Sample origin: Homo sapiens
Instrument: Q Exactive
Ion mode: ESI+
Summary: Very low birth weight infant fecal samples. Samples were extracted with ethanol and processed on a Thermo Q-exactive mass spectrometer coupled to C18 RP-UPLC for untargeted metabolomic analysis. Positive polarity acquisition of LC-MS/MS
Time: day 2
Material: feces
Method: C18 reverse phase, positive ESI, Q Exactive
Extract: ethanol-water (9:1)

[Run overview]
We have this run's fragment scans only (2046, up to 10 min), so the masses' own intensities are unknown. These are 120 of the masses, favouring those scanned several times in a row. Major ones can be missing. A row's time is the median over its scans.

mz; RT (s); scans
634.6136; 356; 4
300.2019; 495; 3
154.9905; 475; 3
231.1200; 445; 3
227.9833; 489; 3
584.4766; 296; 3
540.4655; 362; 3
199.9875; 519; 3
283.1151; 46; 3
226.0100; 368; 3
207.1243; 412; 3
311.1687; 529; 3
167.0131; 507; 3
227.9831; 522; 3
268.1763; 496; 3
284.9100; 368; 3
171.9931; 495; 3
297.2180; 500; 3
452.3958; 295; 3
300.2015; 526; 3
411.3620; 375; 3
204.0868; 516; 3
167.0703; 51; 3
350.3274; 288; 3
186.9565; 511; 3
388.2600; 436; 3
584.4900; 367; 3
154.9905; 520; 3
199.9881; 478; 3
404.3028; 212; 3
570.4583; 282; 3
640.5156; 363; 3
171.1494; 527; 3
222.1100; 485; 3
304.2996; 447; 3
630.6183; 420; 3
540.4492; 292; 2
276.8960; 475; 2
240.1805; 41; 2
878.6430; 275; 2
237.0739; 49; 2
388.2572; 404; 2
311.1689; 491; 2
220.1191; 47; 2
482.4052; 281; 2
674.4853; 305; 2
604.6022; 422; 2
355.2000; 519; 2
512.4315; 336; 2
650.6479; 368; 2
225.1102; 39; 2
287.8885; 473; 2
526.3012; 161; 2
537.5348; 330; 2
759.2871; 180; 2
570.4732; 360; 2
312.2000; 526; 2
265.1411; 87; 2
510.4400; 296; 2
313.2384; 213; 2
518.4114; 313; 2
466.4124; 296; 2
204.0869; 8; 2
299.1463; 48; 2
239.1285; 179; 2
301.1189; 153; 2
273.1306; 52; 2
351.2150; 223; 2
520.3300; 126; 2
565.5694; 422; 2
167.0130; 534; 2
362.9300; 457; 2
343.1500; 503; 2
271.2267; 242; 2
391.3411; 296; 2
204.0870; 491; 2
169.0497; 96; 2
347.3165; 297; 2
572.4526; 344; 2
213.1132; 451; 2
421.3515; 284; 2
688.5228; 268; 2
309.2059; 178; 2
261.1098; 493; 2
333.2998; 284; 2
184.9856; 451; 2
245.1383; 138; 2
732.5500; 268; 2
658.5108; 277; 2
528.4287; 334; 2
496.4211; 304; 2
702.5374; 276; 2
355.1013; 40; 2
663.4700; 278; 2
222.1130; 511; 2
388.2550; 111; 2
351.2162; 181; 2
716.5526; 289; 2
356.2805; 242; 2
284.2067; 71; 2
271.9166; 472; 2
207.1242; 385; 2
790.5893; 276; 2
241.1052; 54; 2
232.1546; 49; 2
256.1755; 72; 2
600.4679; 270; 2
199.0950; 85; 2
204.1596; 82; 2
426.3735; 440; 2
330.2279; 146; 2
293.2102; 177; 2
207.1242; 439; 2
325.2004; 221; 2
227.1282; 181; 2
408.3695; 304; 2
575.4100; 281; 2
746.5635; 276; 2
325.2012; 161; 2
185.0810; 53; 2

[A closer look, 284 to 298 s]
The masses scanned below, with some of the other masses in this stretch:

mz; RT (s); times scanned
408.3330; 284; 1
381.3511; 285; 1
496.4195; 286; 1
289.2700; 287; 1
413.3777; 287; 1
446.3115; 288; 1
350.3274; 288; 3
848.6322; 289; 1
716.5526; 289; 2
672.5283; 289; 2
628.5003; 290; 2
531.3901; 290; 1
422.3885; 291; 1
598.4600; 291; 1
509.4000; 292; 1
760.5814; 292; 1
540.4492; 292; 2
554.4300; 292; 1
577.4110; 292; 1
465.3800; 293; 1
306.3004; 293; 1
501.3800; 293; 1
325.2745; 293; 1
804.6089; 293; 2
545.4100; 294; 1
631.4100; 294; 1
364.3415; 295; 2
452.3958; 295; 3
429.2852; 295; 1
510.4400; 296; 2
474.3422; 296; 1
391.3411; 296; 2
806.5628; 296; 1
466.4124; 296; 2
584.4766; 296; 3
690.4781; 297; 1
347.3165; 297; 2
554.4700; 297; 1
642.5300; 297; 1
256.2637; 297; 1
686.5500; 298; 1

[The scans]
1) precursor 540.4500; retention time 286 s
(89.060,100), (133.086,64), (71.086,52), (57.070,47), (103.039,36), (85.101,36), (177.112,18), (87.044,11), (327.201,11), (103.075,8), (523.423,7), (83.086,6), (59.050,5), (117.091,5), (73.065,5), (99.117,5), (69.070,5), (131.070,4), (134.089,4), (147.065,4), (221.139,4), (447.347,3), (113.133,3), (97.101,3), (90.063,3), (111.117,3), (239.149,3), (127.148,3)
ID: Ion C28H62NO8+, likely [M+NH4]+ of C28H58O8; structure open. Class: Organooxygen compounds.
Assigned peaks: 523.423 C28H59O8+ | 327.201 C14H31O8+ | 117.091 C6H13O2+ | 103.075 C5H11O2+ | 103.039 C4H7O3+ | 99.117 C7H15+ | 87.044 C4H7O2+ | 85.101 C6H13+ | 83.086 C6H11+ | 73.065 C4H9O+ | 71.086 C5H11+ | 69.070 C5H9+ | 59.050 C3H7O+ | 57.070 C4H9+
Ranked candidates for C28H58O8 [M+NH4]+: 48% CCCCCCCCCCCCCCOCCOCCOCCOCCOCCOCCOCCO | 52% not listed

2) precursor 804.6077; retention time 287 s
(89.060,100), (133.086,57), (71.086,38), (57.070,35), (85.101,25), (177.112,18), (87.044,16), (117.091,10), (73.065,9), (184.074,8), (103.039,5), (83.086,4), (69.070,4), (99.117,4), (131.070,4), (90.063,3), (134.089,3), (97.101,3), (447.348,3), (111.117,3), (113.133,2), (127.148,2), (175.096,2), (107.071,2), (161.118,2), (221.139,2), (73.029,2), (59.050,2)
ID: [M+NH4]+ of C40H82O14; a weak lead is CCCCCCCCCCCCCCOCCOCCOCCOCCOCCOCCOCCOCCOCCOCCOCCOCCOCCO or something close to it. Class: Organooxygen compounds.
Assigned peaks: 177.112 C8H17O4+ | 133.086 C6H13O3+ | 117.091 C6H13O2+ | 103.039 C4H7O3+ | 89.060 C4H9O2+ | 87.044 C4H7O2+ | 85.101 C6H13+ | 83.086 C6H11+ | 73.065 C4H9O+ | 71.086 C5H11+ | 69.070 C5H9+ | 57.070 C4H9+

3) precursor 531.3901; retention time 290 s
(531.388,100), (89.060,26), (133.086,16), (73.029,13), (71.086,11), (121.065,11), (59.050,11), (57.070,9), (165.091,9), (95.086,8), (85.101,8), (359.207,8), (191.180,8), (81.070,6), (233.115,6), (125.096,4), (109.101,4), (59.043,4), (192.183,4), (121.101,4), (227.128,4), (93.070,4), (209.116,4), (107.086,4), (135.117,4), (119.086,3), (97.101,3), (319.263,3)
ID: Ion formula probably C27H56NaO8+. Another ion of the same compound would help confirm this.
Assigned peaks: 531.388 precursor | 359.207 C16H32NaO7+ | 227.128 C12H19O4+ | 191.180 C14H23+ | 165.091 C10H13O2+ | 135.117 C10H15+ | 125.096 C8H13O+ | 121.101 C9H13+ | 121.065 C8H9O+ | 119.086 C9H11+ | 109.101 C8H13+ | 107.086 C8H11+ | 97.101 C7H13+ | 95.086 C7H11+ | 93.070 C7H9+ | 85.101 C6H13+ | 81.070 C6H9+ | 73.029 C3H5O2+ | 71.086 C5H11+ | 59.050 C3H7O+ | 57.070 C4H9+

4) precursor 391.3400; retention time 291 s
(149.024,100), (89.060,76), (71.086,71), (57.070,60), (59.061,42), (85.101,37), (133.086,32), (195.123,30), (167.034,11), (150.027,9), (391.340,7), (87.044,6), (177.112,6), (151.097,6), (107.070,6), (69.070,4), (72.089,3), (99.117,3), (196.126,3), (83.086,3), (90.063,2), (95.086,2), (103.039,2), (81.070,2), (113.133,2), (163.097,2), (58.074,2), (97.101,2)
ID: Ion C22H47O5+, likely [M+H]+ of C22H46O5; structure open. Class: Organooxygen compounds.
Assigned peaks: 391.340 precursor | 195.123 C8H19O5+ | 151.097 C6H15O4+ | 107.070 C4H11O3+ | 87.044 C4H7O2+ | 85.101 C6H13+ | 71.086 C5H11+ | 69.070 C5H9+ | 57.070 C4H9+
Ranked candidates for C22H46O5 [M+H]+: 46% 2-[2-[2-(2-tetradecoxyethoxy)ethoxy]ethoxy]ethanol, CCCCCCCCCCCCCCOCCOCCOCCOCCO | 54% not listed

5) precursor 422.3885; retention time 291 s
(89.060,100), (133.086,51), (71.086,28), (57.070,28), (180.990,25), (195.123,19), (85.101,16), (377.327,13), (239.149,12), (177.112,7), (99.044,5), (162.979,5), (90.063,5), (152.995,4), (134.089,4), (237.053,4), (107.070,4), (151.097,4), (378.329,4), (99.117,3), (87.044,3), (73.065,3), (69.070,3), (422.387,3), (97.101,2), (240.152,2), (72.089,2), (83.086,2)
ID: Small ions: 89.060 C4H9O2+, 85.101 C6H13+, 71.086 C5H11+, 57.070 C4H9+.

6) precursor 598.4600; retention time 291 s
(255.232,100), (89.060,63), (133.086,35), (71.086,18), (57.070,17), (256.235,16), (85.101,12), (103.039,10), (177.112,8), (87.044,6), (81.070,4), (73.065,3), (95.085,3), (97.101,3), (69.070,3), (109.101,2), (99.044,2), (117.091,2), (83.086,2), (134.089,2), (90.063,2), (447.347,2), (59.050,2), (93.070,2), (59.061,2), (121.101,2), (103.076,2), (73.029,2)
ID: Small ions: 103.039 C4H7O3+, 89.060 C4H9O2+, 87.044 C4H7O2+, 85.101 C6H13+, 71.086 C5H11+, 57.070 C4H9+.

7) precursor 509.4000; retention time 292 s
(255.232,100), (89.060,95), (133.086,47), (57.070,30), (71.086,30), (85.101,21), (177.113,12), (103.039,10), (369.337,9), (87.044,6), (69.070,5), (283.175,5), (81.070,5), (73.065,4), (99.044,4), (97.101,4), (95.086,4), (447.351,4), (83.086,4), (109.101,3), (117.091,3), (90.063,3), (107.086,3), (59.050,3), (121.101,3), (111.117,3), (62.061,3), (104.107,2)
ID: Small ions: 103.039 C4H7O3+, 89.060 C4H9O2+, 87.044 C4H7O2+, 85.101 C6H13+, 71.086 C5H11+, 69.070 C5H9+, 57.070 C4H9+.

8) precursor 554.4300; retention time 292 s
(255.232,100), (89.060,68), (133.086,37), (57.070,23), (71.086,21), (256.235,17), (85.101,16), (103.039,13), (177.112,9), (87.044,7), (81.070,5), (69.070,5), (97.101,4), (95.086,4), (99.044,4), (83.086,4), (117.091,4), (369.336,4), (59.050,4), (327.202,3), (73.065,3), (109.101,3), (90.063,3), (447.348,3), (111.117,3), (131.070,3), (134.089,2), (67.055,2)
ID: [M+NH4]+ of C28H56O9; a weak lead is CCCCCCCCCCCCCC(=O)OCCOCCOCCOCCOCCOCCOCCO or something close to it. Class: Fatty Acyls.
Assigned peaks: 255.232 C16H31O2+ | 177.112 C8H17O4+ | 133.086 C6H13O3+ | 103.039 C4H7O3+ | 99.044 C5H7O2+ | 97.101 C7H13+ | 95.086 C7H11+ | 89.060 C4H9O2+ | 87.044 C4H7O2+ | 85.101 C6H13+ | 83.086 C6H11+ | 81.070 C6H9+ | 71.086 C5H11+ | 69.070 C5H9+ | 57.070 C4H9+

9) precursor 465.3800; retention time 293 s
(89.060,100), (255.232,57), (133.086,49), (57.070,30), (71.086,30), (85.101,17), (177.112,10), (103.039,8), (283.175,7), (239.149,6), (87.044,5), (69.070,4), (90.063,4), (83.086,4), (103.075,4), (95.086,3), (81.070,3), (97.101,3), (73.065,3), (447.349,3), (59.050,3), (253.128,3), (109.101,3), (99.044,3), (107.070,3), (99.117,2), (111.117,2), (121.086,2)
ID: Ion C25H53O7+, likely [M+H]+ of C25H52O7; structure open. Class: Organooxygen compounds.
Assigned peaks: 283.175 C12H27O7+ | 255.232 C16H31O2+ | 239.149 C10H23O6+ | 103.039 C4H7O3+ | 87.044 C4H7O2+ | 85.101 C6H13+ | 71.086 C5H11+ | 69.070 C5H9+ | 57.070 C4H9+

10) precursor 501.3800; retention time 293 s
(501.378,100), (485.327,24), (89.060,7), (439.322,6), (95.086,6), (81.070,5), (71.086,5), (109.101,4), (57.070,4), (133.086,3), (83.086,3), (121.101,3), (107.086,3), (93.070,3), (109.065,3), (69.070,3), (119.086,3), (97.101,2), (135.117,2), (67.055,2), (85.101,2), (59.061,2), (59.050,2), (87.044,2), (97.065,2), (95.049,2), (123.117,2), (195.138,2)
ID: Small ions: 135.117 C10H15+, 123.117 C9H15+, 121.101 C9H13+, 119.086 C9H11+, 109.101 C8H13+, 107.086 C8H11+, 97.101 C7H13+, 95.086 C7H11+, 93.070 C7H9+, 89.060 C4H9O2+, 87.044 C4H7O2+, 85.101 C6H13+, 83.086 C6H11+, 81.070 C6H9+, 71.086 C5H11+, 69.070 C5H9+, 67.055 C5H7+, 59.061 C2H7N2+, 59.050 C3H7O+, 57.070 C4H9+.

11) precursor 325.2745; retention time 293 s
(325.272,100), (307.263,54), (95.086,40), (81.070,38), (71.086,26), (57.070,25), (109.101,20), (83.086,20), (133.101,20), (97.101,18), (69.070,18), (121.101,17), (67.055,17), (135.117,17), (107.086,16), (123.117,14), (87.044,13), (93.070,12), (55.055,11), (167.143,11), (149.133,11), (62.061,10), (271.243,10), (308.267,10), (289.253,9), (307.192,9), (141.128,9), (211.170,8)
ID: Composition C20H37O3+; not identified further.
Assigned peaks: 325.272 precursor | 307.263 C20H35O2+ | 289.253 C20H33O+ | 271.243 C20H31+ | 211.170 C13H23O2+ | 167.143 C11H19O+ | 149.133 C11H17+ | 141.128 C9H17O+ | 135.117 C10H15+ | 133.101 C10H13+ | 123.117 C9H15+ | 121.101 C9H13+ | 109.101 C8H13+ | 107.086 C8H11+ | 97.101 C7H13+ | 95.086 C7H11+ | 93.070 C7H9+ | 87.044 C4H7O2+ | 83.086 C6H11+ | 81.070 C6H9+ | 71.086 C5H11+ | 69.070 C5H9+ | 67.055 C5H7+ | 57.070 C4H9+ | 55.055 C4H7+

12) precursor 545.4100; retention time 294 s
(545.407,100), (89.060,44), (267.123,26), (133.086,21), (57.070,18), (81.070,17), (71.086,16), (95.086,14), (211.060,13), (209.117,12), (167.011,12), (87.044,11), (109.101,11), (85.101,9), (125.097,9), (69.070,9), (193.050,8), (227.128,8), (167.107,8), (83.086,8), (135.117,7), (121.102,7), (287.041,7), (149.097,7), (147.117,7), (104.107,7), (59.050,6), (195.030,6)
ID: Small ions: 149.097 C10H13O+, 147.117 C11H15+, 135.117 C10H15+, 121.102 C9H13+, 109.101 C8H13+, 104.107 C5H14NO+, 95.086 C7H11+, 89.060 C4H9O2+, 87.044 C4H7O2+, 85.101 C6H13+, 83.086 C6H11+, 81.070 C6H9+, 71.086 C5H11+, 69.070 C5H9+, 59.050 C3H7O+, 57.070 C4H9+.

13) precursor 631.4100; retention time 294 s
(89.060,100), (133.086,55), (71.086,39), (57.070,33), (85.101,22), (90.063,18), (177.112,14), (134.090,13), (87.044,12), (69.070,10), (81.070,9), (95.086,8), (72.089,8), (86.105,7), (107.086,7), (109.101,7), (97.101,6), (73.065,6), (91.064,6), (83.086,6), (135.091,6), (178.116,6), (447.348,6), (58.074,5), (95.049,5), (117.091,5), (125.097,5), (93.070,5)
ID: Small ions: 109.101 C8H13+, 107.086 C8H11+, 97.101 C7H13+, 95.086 C7H11+, 93.070 C7H9+, 89.060 C4H9O2+, 87.044 C4H7O2+, 85.101 C6H13+, 83.086 C6H11+, 81.070 C6H9+, 73.065 C4H9O+, 71.086 C5H11+, 69.070 C5H9+, 57.070 C4H9+.

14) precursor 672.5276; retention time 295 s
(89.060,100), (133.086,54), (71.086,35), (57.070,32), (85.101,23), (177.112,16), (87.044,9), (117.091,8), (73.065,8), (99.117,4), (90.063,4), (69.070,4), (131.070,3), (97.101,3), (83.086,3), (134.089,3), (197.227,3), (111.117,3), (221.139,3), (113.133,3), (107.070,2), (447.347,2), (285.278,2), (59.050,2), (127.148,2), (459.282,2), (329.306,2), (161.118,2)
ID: [M+NH4]+ of C34H70O11; a weak lead is CCCCCCCCCCCCCCOCCOCCOCCOCCOCCOCCOCCOCCOCCOCCO or something close to it. Class: Organooxygen compounds.
Assigned peaks: 177.112 C8H17O4+ | 133.086 C6H13O3+ | 117.091 C6H13O2+ | 89.060 C4H9O2+ | 87.044 C4H7O2+ | 85.101 C6H13+ | 73.065 C4H9O+ | 71.086 C5H11+ | 57.070 C4H9+

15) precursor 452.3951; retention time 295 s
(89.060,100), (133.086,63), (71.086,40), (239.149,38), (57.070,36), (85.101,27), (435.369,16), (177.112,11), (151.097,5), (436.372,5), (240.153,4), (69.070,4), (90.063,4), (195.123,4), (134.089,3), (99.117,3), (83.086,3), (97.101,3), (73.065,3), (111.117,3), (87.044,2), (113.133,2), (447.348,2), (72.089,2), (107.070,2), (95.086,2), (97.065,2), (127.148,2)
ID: [M+NH4]+ of C24H50O6; a weak lead is CCCCCCCCCCCCCCOCCOCCOCCOCCOCCO or something close to it. Class: Organooxygen compounds.
Assigned peaks: 435.369 C24H51O6+ | 239.149 C10H23O6+ | 151.097 C6H15O4+ | 85.101 C6H13+ | 71.086 C5H11+ | 69.070 C5H9+ | 57.070 C4H9+

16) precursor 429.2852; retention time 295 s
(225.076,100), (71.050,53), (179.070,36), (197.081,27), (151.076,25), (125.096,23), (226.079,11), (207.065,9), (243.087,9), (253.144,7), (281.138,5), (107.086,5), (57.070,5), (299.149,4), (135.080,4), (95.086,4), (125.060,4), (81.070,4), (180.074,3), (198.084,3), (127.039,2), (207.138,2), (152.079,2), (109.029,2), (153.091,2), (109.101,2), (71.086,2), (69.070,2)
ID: Ion C23H41O7+, likely [M+H]+ of C23H40O7; structure open.
Assigned peaks: 253.144 C14H21O4+ | 243.087 C11H15O6+ | 225.076 C11H13O5+ | 207.065 C11H11O4+ | 197.081 C10H13O4+ | 179.070 C10H11O3+ | 151.076 C9H11O2+ | 125.096 C8H13O+ | 107.086 C8H11+ | 71.050 C4H7O+ | 57.070 C4H9+

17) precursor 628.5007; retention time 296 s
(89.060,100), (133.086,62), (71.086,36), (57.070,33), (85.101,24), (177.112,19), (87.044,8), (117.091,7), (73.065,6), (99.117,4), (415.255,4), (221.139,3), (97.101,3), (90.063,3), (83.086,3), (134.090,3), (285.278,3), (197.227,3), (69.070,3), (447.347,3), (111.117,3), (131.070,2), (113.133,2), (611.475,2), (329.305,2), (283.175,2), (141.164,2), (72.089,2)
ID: Level 3: related to the [M+NH4]+ ion of Polidocanol, CCCCCCCCCCCCOCCOCCOCCOCCOCCOCCOCCOCCOCCO, with +C2H4 (+28.0313 Da). Likely C32H66O10, observed as [M+NH4]+. Likely change: C2H4 more (chain two carbons longer, or two methyls).
Assigned peaks: 611.475 C32H67O10+ | 415.255 C18H39O10+ | 329.305 C20H41O3+ | 285.278 C18H37O2+ | 283.175 C12H27O7+ | 221.139 C10H21O5+ | 197.227 C14H29+ | 177.112 C8H17O4+ | 141.164 C10H21+ | 133.086 C6H13O3+ | 131.070 C6H11O3+ | 117.091 C6H13O2+ | 113.133 C8H17+ | 111.117 C8H15+ | 99.117 C7H15+ | 97.101 C7H13+ | 89.060 C4H9O2+ | 87.044 C4H7O2+ | 85.101 C6H13+ | 83.086 C6H11+ | 73.065 C4H9O+ | 71.086 C5H11+ | 69.070 C5H9+ | 57.070 C4H9+

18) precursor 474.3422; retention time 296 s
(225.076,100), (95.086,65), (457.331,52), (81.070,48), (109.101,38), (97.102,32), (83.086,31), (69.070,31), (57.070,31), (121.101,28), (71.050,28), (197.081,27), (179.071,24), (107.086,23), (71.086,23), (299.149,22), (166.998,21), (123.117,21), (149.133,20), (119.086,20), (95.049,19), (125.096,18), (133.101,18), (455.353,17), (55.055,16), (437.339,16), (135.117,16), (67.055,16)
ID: Ion formula probably C23H49NNaO7+. Another ion of the same compound would help confirm this.
Assigned peaks: 197.081 C10H13O4+ | 179.071 C10H11O3+ | 149.133 C11H17+ | 135.117 C10H15+ | 133.101 C10H13+ | 125.096 C8H13O+ | 123.117 C9H15+ | 121.101 C9H13+ | 119.086 C9H11+ | 109.101 C8H13+ | 107.086 C8H11+ | 97.102 C7H13+ | 95.086 C7H11+ | 95.049 C6H7O+ | 83.086 C6H11+ | 81.070 C6H9+ | 71.086 C5H11+ | 71.050 C4H7O+ | 69.070 C5H9+ | 67.055 C5H7+ | 57.070 C4H9+ | 55.055 C4H7+

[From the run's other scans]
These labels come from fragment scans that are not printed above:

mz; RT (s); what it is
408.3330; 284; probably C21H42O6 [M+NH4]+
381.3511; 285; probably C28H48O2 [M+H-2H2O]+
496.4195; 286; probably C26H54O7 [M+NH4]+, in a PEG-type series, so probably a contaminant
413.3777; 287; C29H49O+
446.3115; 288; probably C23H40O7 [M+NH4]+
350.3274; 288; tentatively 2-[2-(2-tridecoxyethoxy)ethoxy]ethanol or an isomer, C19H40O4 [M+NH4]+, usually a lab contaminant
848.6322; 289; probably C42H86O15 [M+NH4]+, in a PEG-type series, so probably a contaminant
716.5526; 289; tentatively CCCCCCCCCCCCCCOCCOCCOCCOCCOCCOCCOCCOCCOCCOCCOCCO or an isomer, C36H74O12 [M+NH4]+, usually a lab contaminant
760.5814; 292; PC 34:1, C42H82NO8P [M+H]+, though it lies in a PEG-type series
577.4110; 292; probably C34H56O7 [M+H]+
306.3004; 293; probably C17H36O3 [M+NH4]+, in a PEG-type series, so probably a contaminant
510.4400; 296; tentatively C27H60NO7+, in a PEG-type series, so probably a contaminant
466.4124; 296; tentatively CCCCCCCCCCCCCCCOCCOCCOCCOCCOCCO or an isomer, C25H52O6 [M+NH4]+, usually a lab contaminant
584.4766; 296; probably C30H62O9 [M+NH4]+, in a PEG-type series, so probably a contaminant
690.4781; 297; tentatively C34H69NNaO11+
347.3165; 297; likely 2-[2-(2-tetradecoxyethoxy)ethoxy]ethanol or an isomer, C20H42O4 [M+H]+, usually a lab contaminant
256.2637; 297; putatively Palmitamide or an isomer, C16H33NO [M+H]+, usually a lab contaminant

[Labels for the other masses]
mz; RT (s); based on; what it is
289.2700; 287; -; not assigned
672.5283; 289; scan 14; tentatively CCCCCCCCCCCCCCOCCOCCOCCOCCOCCOCCOCCOCCOCCOCCO or an isomer, C34H70O11 [M+NH4]+, usually a lab contaminant
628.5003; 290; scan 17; probably C32H66O10 [M+NH4]+, in a PEG-type series, so probably a contaminant
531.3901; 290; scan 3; tentatively C27H56NaO8+
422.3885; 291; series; probably a PEG-type polymer or detergent, in a series with steps of C2H4O
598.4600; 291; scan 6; not assigned
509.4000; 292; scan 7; not assigned
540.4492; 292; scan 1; probably C28H58O8 [M+NH4]+, in a PEG-type series, so probably a contaminant
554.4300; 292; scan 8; tentatively CCCCCCCCCCCCCC(=O)OCCOCCOCCOCCOCCOCCOCCO or an isomer, C28H56O9 [M+NH4]+, usually a lab contaminant
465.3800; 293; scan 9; probably C25H52O7 [M+H]+
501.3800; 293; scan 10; not assigned
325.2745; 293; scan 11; C20H37O3+
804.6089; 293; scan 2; tentatively CCCCCCCCCCCCCCOCCOCCOCCOCCOCCOCCOCCOCCOCCOCCOCCOCCOCCO or an isomer, C40H82O14 [M+NH4]+, usually a lab contaminant
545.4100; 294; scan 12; not assigned
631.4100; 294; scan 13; not assigned
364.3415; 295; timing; probably [M+NH4]+ of the molecule that gives 347.3165 (likely 2-[2-(2-tetradecoxyethoxy)ethoxy]ethanol or an isomer), usually a lab contaminant
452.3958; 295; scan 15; tentatively CCCCCCCCCCCCCCOCCOCCOCCOCCOCCO or an isomer, C24H50O6 [M+NH4]+, usually a lab contaminant
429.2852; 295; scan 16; probably C23H40O7 [M+H]+
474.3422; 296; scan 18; tentatively C23H49NNaO7+
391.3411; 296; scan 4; probably C22H46O5 [M+H]+
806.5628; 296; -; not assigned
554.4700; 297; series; probably a PEG-type polymer or detergent, in a series with steps of C2H4O
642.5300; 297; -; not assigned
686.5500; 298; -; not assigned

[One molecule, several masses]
- At 297 s, 2 masses probably come from one molecule, likely 2-[2-(2-tetradecoxyethoxy)ethoxy]ethanol or an isomer (C20H42O4), usually a lab contaminant: 347.3165 [M+H]+ and 364.3415 [M+NH4]+.